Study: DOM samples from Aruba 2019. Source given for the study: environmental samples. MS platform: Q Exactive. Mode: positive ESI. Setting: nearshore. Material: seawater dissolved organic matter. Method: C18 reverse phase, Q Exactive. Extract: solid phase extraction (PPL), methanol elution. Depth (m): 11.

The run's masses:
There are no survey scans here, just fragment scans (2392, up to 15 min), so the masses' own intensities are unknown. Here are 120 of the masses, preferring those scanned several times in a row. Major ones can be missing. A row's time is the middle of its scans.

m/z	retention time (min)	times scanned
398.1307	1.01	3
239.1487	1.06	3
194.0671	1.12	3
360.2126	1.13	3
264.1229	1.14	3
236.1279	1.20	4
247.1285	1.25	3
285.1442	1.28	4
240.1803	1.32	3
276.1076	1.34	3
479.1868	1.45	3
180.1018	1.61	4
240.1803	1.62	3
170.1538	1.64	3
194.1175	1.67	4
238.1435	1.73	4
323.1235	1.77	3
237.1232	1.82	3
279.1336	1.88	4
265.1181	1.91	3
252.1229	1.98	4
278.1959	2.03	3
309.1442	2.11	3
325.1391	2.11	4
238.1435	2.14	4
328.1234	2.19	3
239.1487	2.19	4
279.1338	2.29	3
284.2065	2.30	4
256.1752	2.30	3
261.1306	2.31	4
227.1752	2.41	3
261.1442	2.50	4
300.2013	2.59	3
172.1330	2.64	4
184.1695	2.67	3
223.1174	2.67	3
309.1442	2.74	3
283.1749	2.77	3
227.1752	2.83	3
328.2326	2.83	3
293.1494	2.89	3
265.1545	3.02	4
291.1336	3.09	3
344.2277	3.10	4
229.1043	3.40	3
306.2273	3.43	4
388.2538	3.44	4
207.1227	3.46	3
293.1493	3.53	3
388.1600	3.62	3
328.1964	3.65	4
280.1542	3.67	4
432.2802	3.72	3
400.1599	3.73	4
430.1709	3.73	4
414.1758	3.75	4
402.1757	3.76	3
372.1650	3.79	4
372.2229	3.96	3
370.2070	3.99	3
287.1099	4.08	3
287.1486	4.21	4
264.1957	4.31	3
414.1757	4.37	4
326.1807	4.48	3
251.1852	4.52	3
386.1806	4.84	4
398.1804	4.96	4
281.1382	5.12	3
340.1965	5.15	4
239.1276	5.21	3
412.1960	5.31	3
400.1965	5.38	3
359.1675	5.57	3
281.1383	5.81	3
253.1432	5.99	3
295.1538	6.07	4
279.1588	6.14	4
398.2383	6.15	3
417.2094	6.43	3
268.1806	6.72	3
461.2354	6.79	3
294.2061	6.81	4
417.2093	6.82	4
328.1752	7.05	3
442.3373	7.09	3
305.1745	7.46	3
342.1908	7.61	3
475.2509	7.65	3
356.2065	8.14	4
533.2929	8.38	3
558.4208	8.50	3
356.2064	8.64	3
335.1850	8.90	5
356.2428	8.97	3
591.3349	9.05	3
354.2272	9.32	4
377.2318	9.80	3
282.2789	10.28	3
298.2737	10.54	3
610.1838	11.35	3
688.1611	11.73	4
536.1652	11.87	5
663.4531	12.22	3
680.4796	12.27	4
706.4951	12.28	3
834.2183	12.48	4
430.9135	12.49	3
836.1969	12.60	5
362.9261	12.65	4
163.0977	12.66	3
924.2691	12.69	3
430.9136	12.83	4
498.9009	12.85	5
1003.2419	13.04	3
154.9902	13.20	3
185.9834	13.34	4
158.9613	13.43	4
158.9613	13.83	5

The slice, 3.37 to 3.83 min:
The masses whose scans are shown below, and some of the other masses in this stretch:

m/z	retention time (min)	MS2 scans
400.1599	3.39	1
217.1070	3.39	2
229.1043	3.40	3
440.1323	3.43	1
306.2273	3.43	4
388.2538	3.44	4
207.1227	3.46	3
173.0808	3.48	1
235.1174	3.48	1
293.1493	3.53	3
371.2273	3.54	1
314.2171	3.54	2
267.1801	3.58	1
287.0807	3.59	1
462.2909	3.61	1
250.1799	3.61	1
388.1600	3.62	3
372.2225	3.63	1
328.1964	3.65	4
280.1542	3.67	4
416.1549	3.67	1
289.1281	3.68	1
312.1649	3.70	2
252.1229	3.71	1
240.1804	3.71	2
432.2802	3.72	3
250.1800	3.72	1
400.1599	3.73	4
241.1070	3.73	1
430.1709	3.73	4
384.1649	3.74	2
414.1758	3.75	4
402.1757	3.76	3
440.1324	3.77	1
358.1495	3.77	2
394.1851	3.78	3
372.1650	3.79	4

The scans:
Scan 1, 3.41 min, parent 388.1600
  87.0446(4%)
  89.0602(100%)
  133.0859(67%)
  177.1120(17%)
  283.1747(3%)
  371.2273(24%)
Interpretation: C17H26NO9+; most likely C17H22O9 as [M+NH4]+. No structure assigned. Confidence 0.87.
Peaks: 87.0446 C4H7O2+; 89.0602 C4H9O2+; 133.0859 C6H13O3+; 177.1120 C8H17O4+

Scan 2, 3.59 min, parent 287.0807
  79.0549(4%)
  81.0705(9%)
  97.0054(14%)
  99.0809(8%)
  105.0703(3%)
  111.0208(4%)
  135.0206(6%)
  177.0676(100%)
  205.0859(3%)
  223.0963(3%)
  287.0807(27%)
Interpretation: Likely CCC1(COP(C)(=O)OC)COP(C)(=O)OC1 (C9H20O6P2, [M+H]+). Confidence 0.75. Class: Organooxygen compounds.
Candidates for C9H20O6P2 [M+H]+, with the chance of each: CCC1(COP(C)(=O)OC)COP(C)(=O)OC1 75%; not listed 25%
Peaks: 81.0705 C6H9+; 97.0054 CH6O3P+ (C8H15O3P lost); 99.0809 C6H11O+ (C3H10O5P2 lost); 135.0206 C4H8O3P+ (C5H13O3P lost); 177.0676 C7H14O3P+ (piece *CC1(CC)COP(C)(=O)OC1); 287.0807 precursor

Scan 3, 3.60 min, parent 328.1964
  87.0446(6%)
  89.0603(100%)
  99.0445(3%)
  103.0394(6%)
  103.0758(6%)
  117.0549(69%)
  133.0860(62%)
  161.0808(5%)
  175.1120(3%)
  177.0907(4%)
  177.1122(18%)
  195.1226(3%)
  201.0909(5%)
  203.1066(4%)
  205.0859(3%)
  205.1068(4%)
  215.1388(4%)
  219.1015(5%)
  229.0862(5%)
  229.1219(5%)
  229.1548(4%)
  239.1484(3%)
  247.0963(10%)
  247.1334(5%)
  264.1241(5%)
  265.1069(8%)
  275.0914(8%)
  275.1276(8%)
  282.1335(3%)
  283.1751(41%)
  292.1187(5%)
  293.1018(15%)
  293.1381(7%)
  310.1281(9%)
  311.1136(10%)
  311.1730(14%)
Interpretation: [M+NH4]+ of C13H26O8; a weak lead is COC(=O)COCCOCCOCCOCCOCCO or something close to it. Confidence 0.52.
Candidates for C13H26O8 [M+NH4]+, with the chance of each: COC(=O)COCCOCCOCCOCCOCCO 24%; not listed 76%
Peaks: 87.0446 C4H7O2+; 89.0603 C4H9O2+; 103.0394 C4H7O3+; 103.0758 C5H11O2+; 117.0549 C5H9O3+; 133.0860 C6H13O3+ (C7H17NO5 lost); 161.0808 C7H13O4+; 177.1122 C8H17O4+ (C5H13NO4 lost); 283.1751 C12H27O7+ (CH3NO lost)

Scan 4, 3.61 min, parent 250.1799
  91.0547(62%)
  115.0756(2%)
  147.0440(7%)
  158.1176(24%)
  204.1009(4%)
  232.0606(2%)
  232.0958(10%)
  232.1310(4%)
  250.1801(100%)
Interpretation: The ion is C15H24NO2+. This scan alone may not settle the call. Confidence 0.97.
Candidates for C15H24NO2 [M]+, with the chance of each: C[N+](C)(CCCCCC(=O)O)Cc1ccccc1 (in silico) 12%; not listed 88%
Peaks: 91.0547 C7H7+ (C8H17NO2 lost); 158.1176 C8H16NO2+ (C7H8 lost); 250.1801 precursor

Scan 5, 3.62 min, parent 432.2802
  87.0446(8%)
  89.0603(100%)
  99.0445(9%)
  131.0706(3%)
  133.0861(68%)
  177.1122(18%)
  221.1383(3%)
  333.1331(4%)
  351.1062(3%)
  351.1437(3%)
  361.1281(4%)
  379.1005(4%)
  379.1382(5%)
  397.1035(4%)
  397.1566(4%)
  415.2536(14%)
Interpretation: Likely Nonaethylene glycol, OCCOCCOCCOCCOCCOCCOCCOCCOCCO (C18H38O10, [M+NH4]+). Confidence 0.85. Class: Organooxygen compounds.
Candidates for C18H38O10 [M+NH4]+, with the chance of each: Nonaethylene glycol, OCCOCCOCCOCCOCCOCCOCCOCCOCCO 85%; not listed 15%
Peaks: 87.0446 C4H7O2+; 89.0603 C4H9O2+ (piece *CCOCCO); 99.0445 C5H7O2+; 133.0861 C6H13O3+ (piece *CCOCCOCCO); 177.1122 C8H17O4+ (piece *CCOCCOCCOCCO); 415.2536 C18H39O10+ (NH3 lost)

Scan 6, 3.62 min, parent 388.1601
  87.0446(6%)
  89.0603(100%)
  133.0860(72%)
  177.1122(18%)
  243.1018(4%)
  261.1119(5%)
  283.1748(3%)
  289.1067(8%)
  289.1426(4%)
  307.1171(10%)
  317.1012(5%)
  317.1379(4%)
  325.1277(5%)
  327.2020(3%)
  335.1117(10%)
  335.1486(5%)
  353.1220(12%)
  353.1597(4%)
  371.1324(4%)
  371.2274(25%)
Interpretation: C17H26NO9+; most likely C17H22O9 as [M+NH4]+. No structure assigned. Confidence 0.85.
Peaks: 87.0446 C4H7O2+; 89.0603 C4H9O2+; 133.0860 C6H13O3+; 177.1122 C8H17O4+; 261.1119 C15H17O4+; 289.1067 C16H17O5+; 307.1171 C16H19O6+; 325.1277 C16H21O7+ (CH5NO2 lost)

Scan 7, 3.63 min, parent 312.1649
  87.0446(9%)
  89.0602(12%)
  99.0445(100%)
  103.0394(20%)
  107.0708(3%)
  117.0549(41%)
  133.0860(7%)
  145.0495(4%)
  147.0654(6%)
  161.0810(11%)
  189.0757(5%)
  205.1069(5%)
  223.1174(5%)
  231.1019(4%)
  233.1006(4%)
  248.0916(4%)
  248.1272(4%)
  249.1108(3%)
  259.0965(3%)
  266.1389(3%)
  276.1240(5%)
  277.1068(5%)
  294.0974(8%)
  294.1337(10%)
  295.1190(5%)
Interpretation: Ion formula probably C12H26NO8+. This spectrum alone may not be enough to confirm it. Confidence 0.79.
Peaks: 87.0446 C4H7O2+; 89.0602 C4H9O2+; 99.0445 C5H7O2+; 103.0394 C4H7O3+; 117.0549 C5H9O3+ (C7H17NO5 lost); 133.0860 C6H13O3+ (C6H13NO5 lost); 145.0495 C6H9O4+; 147.0654 C6H11O4+ (C6H15NO4 lost); 161.0810 C7H13O4+ (C5H13NO4 lost); 205.1069 C9H17O5+ (C3H9NO3 lost); 223.1174 C9H19O6+ (C3H7NO2 lost)

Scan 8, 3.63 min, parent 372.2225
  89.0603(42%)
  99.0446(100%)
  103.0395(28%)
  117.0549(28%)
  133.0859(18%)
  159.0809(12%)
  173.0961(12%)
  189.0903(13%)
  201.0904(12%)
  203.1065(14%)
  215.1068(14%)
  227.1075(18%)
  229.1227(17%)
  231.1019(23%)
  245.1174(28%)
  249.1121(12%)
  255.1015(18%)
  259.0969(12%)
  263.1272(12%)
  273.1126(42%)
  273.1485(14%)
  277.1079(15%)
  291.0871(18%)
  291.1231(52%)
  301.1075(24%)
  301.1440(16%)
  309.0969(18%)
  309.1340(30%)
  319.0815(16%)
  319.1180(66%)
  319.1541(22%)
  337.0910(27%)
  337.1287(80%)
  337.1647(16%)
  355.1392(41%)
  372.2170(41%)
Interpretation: C15H34NO9+; most likely C15H30O9 as [M+NH4]+. No structure assigned. Much of the strong signal is not assigned to this ion.

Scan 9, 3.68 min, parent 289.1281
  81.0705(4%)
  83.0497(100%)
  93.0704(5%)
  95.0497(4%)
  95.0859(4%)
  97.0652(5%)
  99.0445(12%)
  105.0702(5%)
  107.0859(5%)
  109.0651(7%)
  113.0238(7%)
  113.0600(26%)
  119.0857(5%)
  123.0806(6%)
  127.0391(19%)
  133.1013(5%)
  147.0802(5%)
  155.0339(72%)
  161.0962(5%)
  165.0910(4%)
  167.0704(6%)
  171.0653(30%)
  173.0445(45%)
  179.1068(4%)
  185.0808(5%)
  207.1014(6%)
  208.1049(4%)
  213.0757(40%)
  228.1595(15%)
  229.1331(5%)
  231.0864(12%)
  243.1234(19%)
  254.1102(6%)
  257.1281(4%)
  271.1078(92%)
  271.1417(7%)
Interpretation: Precursor loses CH2O2 to 243.1234. Fragments with one fitting formula: 173.0445 C7H9O5+, 171.0653 C8H11O4+, 155.0339 C7H7O4+, 127.0391 C6H7O3+, 123.0806 C8H11O+, 113.0600 C6H9O2+, 113.0238 C5H5O3+, 109.0651 C7H9O+, 99.0445 C5H7O2+, 83.0497 C5H7O+. No formula scored well. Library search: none.

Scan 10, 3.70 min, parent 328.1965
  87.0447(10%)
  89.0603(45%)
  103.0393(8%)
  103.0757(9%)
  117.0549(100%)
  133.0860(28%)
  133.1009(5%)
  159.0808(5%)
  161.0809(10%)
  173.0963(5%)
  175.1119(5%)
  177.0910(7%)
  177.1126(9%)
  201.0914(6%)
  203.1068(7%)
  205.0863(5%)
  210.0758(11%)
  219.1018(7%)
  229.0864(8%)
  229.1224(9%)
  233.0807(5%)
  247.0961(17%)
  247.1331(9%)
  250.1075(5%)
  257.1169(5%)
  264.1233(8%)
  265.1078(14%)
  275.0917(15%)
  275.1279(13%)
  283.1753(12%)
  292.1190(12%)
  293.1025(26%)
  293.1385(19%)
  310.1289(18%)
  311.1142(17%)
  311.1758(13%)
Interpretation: [M+NH4]+ of C13H26O8; a weak lead is COC(=O)COCCOCCOCCOCCOCCO or something close to it. Confidence 0.52.
Candidates for C13H26O8 [M+NH4]+, with the chance of each: COC(=O)COCCOCCOCCOCCOCCO 24%; not listed 76%
Peaks: 87.0447 C4H7O2+; 89.0603 C4H9O2+; 103.0393 C4H7O3+; 103.0757 C5H11O2+; 117.0549 C5H9O3+; 133.0860 C6H13O3+ (C7H17NO5 lost); 133.1009 C10H13+; 159.0808 C11H11O+; 161.0809 C7H13O4+; 173.0963 C12H13O+; 175.1119 C12H15O+; 177.0910 C11H13O2+; 177.1126 C8H17O4+ (C5H13NO4 lost); 283.1753 C12H27O7+ (CH3NO lost)

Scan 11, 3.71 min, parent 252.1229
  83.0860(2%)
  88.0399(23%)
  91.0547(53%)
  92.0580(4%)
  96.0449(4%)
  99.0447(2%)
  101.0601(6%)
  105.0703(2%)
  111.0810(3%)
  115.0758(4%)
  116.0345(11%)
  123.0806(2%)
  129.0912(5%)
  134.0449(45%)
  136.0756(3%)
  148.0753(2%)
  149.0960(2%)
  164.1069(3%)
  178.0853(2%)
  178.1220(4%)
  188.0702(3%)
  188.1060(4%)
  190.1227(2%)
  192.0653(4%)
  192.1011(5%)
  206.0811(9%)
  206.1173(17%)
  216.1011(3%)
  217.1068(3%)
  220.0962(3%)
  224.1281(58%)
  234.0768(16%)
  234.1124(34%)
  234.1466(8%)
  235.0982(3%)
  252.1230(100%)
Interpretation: Likely 2-[[(2R)-1-phenylpropan-2-yl]amino]butanedioic acid, CC(Cc1ccccc1)NC(CC(=O)O)C(=O)O (C13H17NO4, [M+H]+). Confidence 0.75. Class: Carboxylic acids and derivatives.
Candidates for C13H17NO4 [M+H]+, with the chance of each: 2-[[(2R)-1-phenylpropan-2-yl]amino]butanedioic acid, CC(Cc1ccccc1)NC(CC(=O)O)C(=O)O 75%; 2-(3-phenylpropylamino)butanedioic acid, O=C(O)CC(NCCCc1ccccc1)C(=O)O 5%; not listed 20%
Peaks: 88.0399 C3H6NO2+ (C10H12O2 lost); 91.0547 C7H7+ benzyl/tropylium; 96.0449 C5H6NO+ (C8H12O3 lost); 101.0601 C5H9O2+ (C8H9NO2 lost); 105.0703 C8H9+ (C5H9NO4 lost); 111.0810 C7H11O+ (C6H7NO3 lost); 115.0758 C6H11O2+ (C7H7NO2 lost); 116.0345 C4H6NO3+ (C9H12O lost); 129.0912 C7H13O2+ (C6H5NO2 lost); 134.0449 C4H8NO4+ (piece *NC(CC(=O)O)C(=O)O); 136.0756 C8H10NO+ (C5H8O3 lost); 164.1069 C10H14NO+ (C3H4O3 lost); 178.1220 C11H16NO+ (C2H2O3 lost); 188.0702 C11H10NO2+; 190.1227 C12H16NO+ (CH2O3 lost); 192.0653 C10H10NO3+ (C3H8O lost); 206.0811 C11H12NO3+ (C2H6O lost); 206.1173 C12H16NO2+ (CH2O2 lost); 220.0962 C12H14NO3+ (CH4O lost); 224.1281 C12H18NO3+ (CO lost); 234.1124 C13H16NO3+ (H2O lost); 252.1230 precursor

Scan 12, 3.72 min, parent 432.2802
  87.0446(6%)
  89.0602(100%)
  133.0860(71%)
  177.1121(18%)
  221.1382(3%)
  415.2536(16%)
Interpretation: Likely Nonaethylene glycol, OCCOCCOCCOCCOCCOCCOCCOCCOCCO (C18H38O10, [M+NH4]+). Confidence 0.88. Class: Organooxygen compounds.
Candidates for C18H38O10 [M+NH4]+, with the chance of each: Nonaethylene glycol, OCCOCCOCCOCCOCCOCCOCCOCCOCCO 88%; not listed 12%
Peaks: 87.0446 C4H7O2+; 89.0602 C4H9O2+ (piece *CCOCCO); 133.0860 C6H13O3+ (piece *CCOCCOCCO); 177.1121 C8H17O4+ (piece *CCOCCOCCOCCO); 415.2536 C18H39O10+ (NH3 lost)

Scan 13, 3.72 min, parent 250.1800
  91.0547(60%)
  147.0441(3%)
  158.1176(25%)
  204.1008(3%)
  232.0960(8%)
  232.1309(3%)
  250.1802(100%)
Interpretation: C15H24NO2+; most likely C15H24NO2 as [M]+. No structure assigned. Confidence 0.89.
Candidates, with the chance of each: C[N+](C)(CCCCCC(=O)O)Cc1ccccc1 as [M]+ (in silico) 21%; 8-(benzylamino)octanoic acid, O=C(O)CCCCCCCNCc1ccccc1 as [M+H]+ 3%; not listed 76%
Peaks: 91.0547 C7H7+ (C8H17NO2 lost); 158.1176 C8H16NO2+ (C7H8 lost); 250.1802 precursor

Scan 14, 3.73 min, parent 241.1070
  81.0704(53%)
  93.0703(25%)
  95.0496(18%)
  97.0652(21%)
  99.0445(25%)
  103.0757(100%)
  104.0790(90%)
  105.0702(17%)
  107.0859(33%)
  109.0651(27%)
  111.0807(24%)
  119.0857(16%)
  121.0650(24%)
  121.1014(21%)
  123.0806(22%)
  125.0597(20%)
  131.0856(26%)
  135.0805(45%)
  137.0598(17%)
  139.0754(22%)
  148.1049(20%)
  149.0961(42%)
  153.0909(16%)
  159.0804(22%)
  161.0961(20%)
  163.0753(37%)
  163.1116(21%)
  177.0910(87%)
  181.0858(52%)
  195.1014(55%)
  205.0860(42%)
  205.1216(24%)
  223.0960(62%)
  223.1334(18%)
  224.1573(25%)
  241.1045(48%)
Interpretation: C12H17O5+; most likely C12H16O5 as [M+H]+. No structure assigned. Confidence 0.88.
Peaks: 81.0704 C6H9+ (C6H8O5 lost); 93.0703 C7H9+ (C5H8O5 lost); 95.0496 C6H7O+ (C6H10O4 lost); 97.0652 C6H9O+ (C6H8O4 lost); 99.0445 C5H7O2+ (C7H10O3 lost); 103.0757 C5H11O2+ (C7H6O3 lost); 105.0702 C8H9+ (C4H8O5 lost); 107.0859 C8H11+ (C4H6O5 lost); 109.0651 C7H9O+ (C5H8O4 lost); 111.0807 C7H11O+ (C5H6O4 lost); 119.0857 C9H11+ (C3H6O5 lost); 121.0650 C8H9O+ (C4H8O4 lost); 121.1014 C9H13+ (C3H4O5 lost); 123.0806 C8H11O+ (C4H6O4 lost); 125.0597 C7H9O2+ (C5H8O3 lost); 131.0856 C10H11+ (C2H6O5 lost); 135.0805 C9H11O+ (C3H6O4 lost); 137.0598 C8H9O2+ (C4H8O3 lost); 139.0754 C8H11O2+ (C4H6O3 lost); 149.0961 C10H13O+ (C2H4O4 lost); 153.0909 C9H13O2+ (C3H4O3 lost); 159.0804 C11H11O+; 161.0961 C11H13O+ (CH4O4 lost); 163.0753 C10H11O2+ (C2H6O3 lost); 163.1116 C11H15O+ (CH2O4 lost); 177.0910 C11H13O2+ (CH2O2 + H2O lost); 181.0858 C10H13O3+ (C2H4O2 lost); 195.1014 C11H15O3+ (CH2O2 lost); 205.0860 C12H13O3+ (2 H2O lost); 223.0960 C12H15O4+ (H2O lost)

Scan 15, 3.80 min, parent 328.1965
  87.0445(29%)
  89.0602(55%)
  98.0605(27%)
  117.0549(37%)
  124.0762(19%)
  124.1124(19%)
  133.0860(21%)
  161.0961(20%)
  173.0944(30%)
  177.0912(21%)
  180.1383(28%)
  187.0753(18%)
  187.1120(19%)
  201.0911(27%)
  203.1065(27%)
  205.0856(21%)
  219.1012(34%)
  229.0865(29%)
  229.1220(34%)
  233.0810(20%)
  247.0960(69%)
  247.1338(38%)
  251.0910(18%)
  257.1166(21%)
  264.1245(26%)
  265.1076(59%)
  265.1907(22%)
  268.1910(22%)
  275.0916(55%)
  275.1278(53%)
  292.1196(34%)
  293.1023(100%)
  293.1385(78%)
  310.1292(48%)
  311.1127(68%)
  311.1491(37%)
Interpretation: The ion is C13H30NO8+. Much of the strong signal is not assigned to this ion.

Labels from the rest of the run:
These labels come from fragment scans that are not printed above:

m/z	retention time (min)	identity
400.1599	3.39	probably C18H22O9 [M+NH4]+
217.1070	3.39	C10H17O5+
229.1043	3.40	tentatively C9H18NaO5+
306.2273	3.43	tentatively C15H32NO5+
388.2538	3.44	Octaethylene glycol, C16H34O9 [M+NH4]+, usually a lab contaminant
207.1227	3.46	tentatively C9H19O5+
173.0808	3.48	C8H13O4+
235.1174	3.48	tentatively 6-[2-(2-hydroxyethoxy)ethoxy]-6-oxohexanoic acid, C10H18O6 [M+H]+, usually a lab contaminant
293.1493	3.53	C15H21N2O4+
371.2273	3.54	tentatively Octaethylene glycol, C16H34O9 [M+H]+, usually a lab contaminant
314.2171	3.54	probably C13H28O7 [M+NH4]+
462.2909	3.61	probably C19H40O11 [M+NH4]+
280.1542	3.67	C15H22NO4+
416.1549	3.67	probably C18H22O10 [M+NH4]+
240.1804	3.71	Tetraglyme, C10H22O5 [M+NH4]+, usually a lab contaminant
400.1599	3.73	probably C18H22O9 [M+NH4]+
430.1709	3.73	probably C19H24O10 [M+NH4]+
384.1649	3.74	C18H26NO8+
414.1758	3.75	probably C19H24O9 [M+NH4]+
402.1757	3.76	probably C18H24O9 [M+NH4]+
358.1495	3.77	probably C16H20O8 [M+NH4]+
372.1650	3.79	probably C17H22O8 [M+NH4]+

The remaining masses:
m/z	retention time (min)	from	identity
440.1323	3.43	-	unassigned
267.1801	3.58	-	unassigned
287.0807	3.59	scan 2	likely CCC1(COP(C)(=O)OC)COP(C)(=O)OC1, C9H20O6P2 [M+H]+, usually a lab contaminant
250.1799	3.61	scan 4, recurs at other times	probably C15H24NO2+ (perhaps background, or a peak's tail)
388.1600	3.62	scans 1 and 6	probably C17H22O9 [M+NH4]+
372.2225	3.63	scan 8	probably C15H30O9 [M+NH4]+ (the spectrum may be mixed), in a PEG-type series, so probably a contaminant
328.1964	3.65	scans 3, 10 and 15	tentatively COC(=O)COCCOCCOCCOCCOCCO or an isomer, C13H26O8 [M+NH4]+, usually a lab contaminant
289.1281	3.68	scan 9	unassigned
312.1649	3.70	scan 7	tentatively C12H26NO8+
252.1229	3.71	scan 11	likely 2-[[(2R)-1-phenylpropan-2-yl]amino]butanedioic acid, C13H17NO4 [M+H]+
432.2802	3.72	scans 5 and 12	likely Nonaethylene glycol, C18H38O10 [M+NH4]+, usually a lab contaminant
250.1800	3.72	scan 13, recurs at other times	probably C15H24NO2 [M]+ (perhaps background, or a peak's tail)
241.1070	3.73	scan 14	probably C12H16O5 [M+H]+
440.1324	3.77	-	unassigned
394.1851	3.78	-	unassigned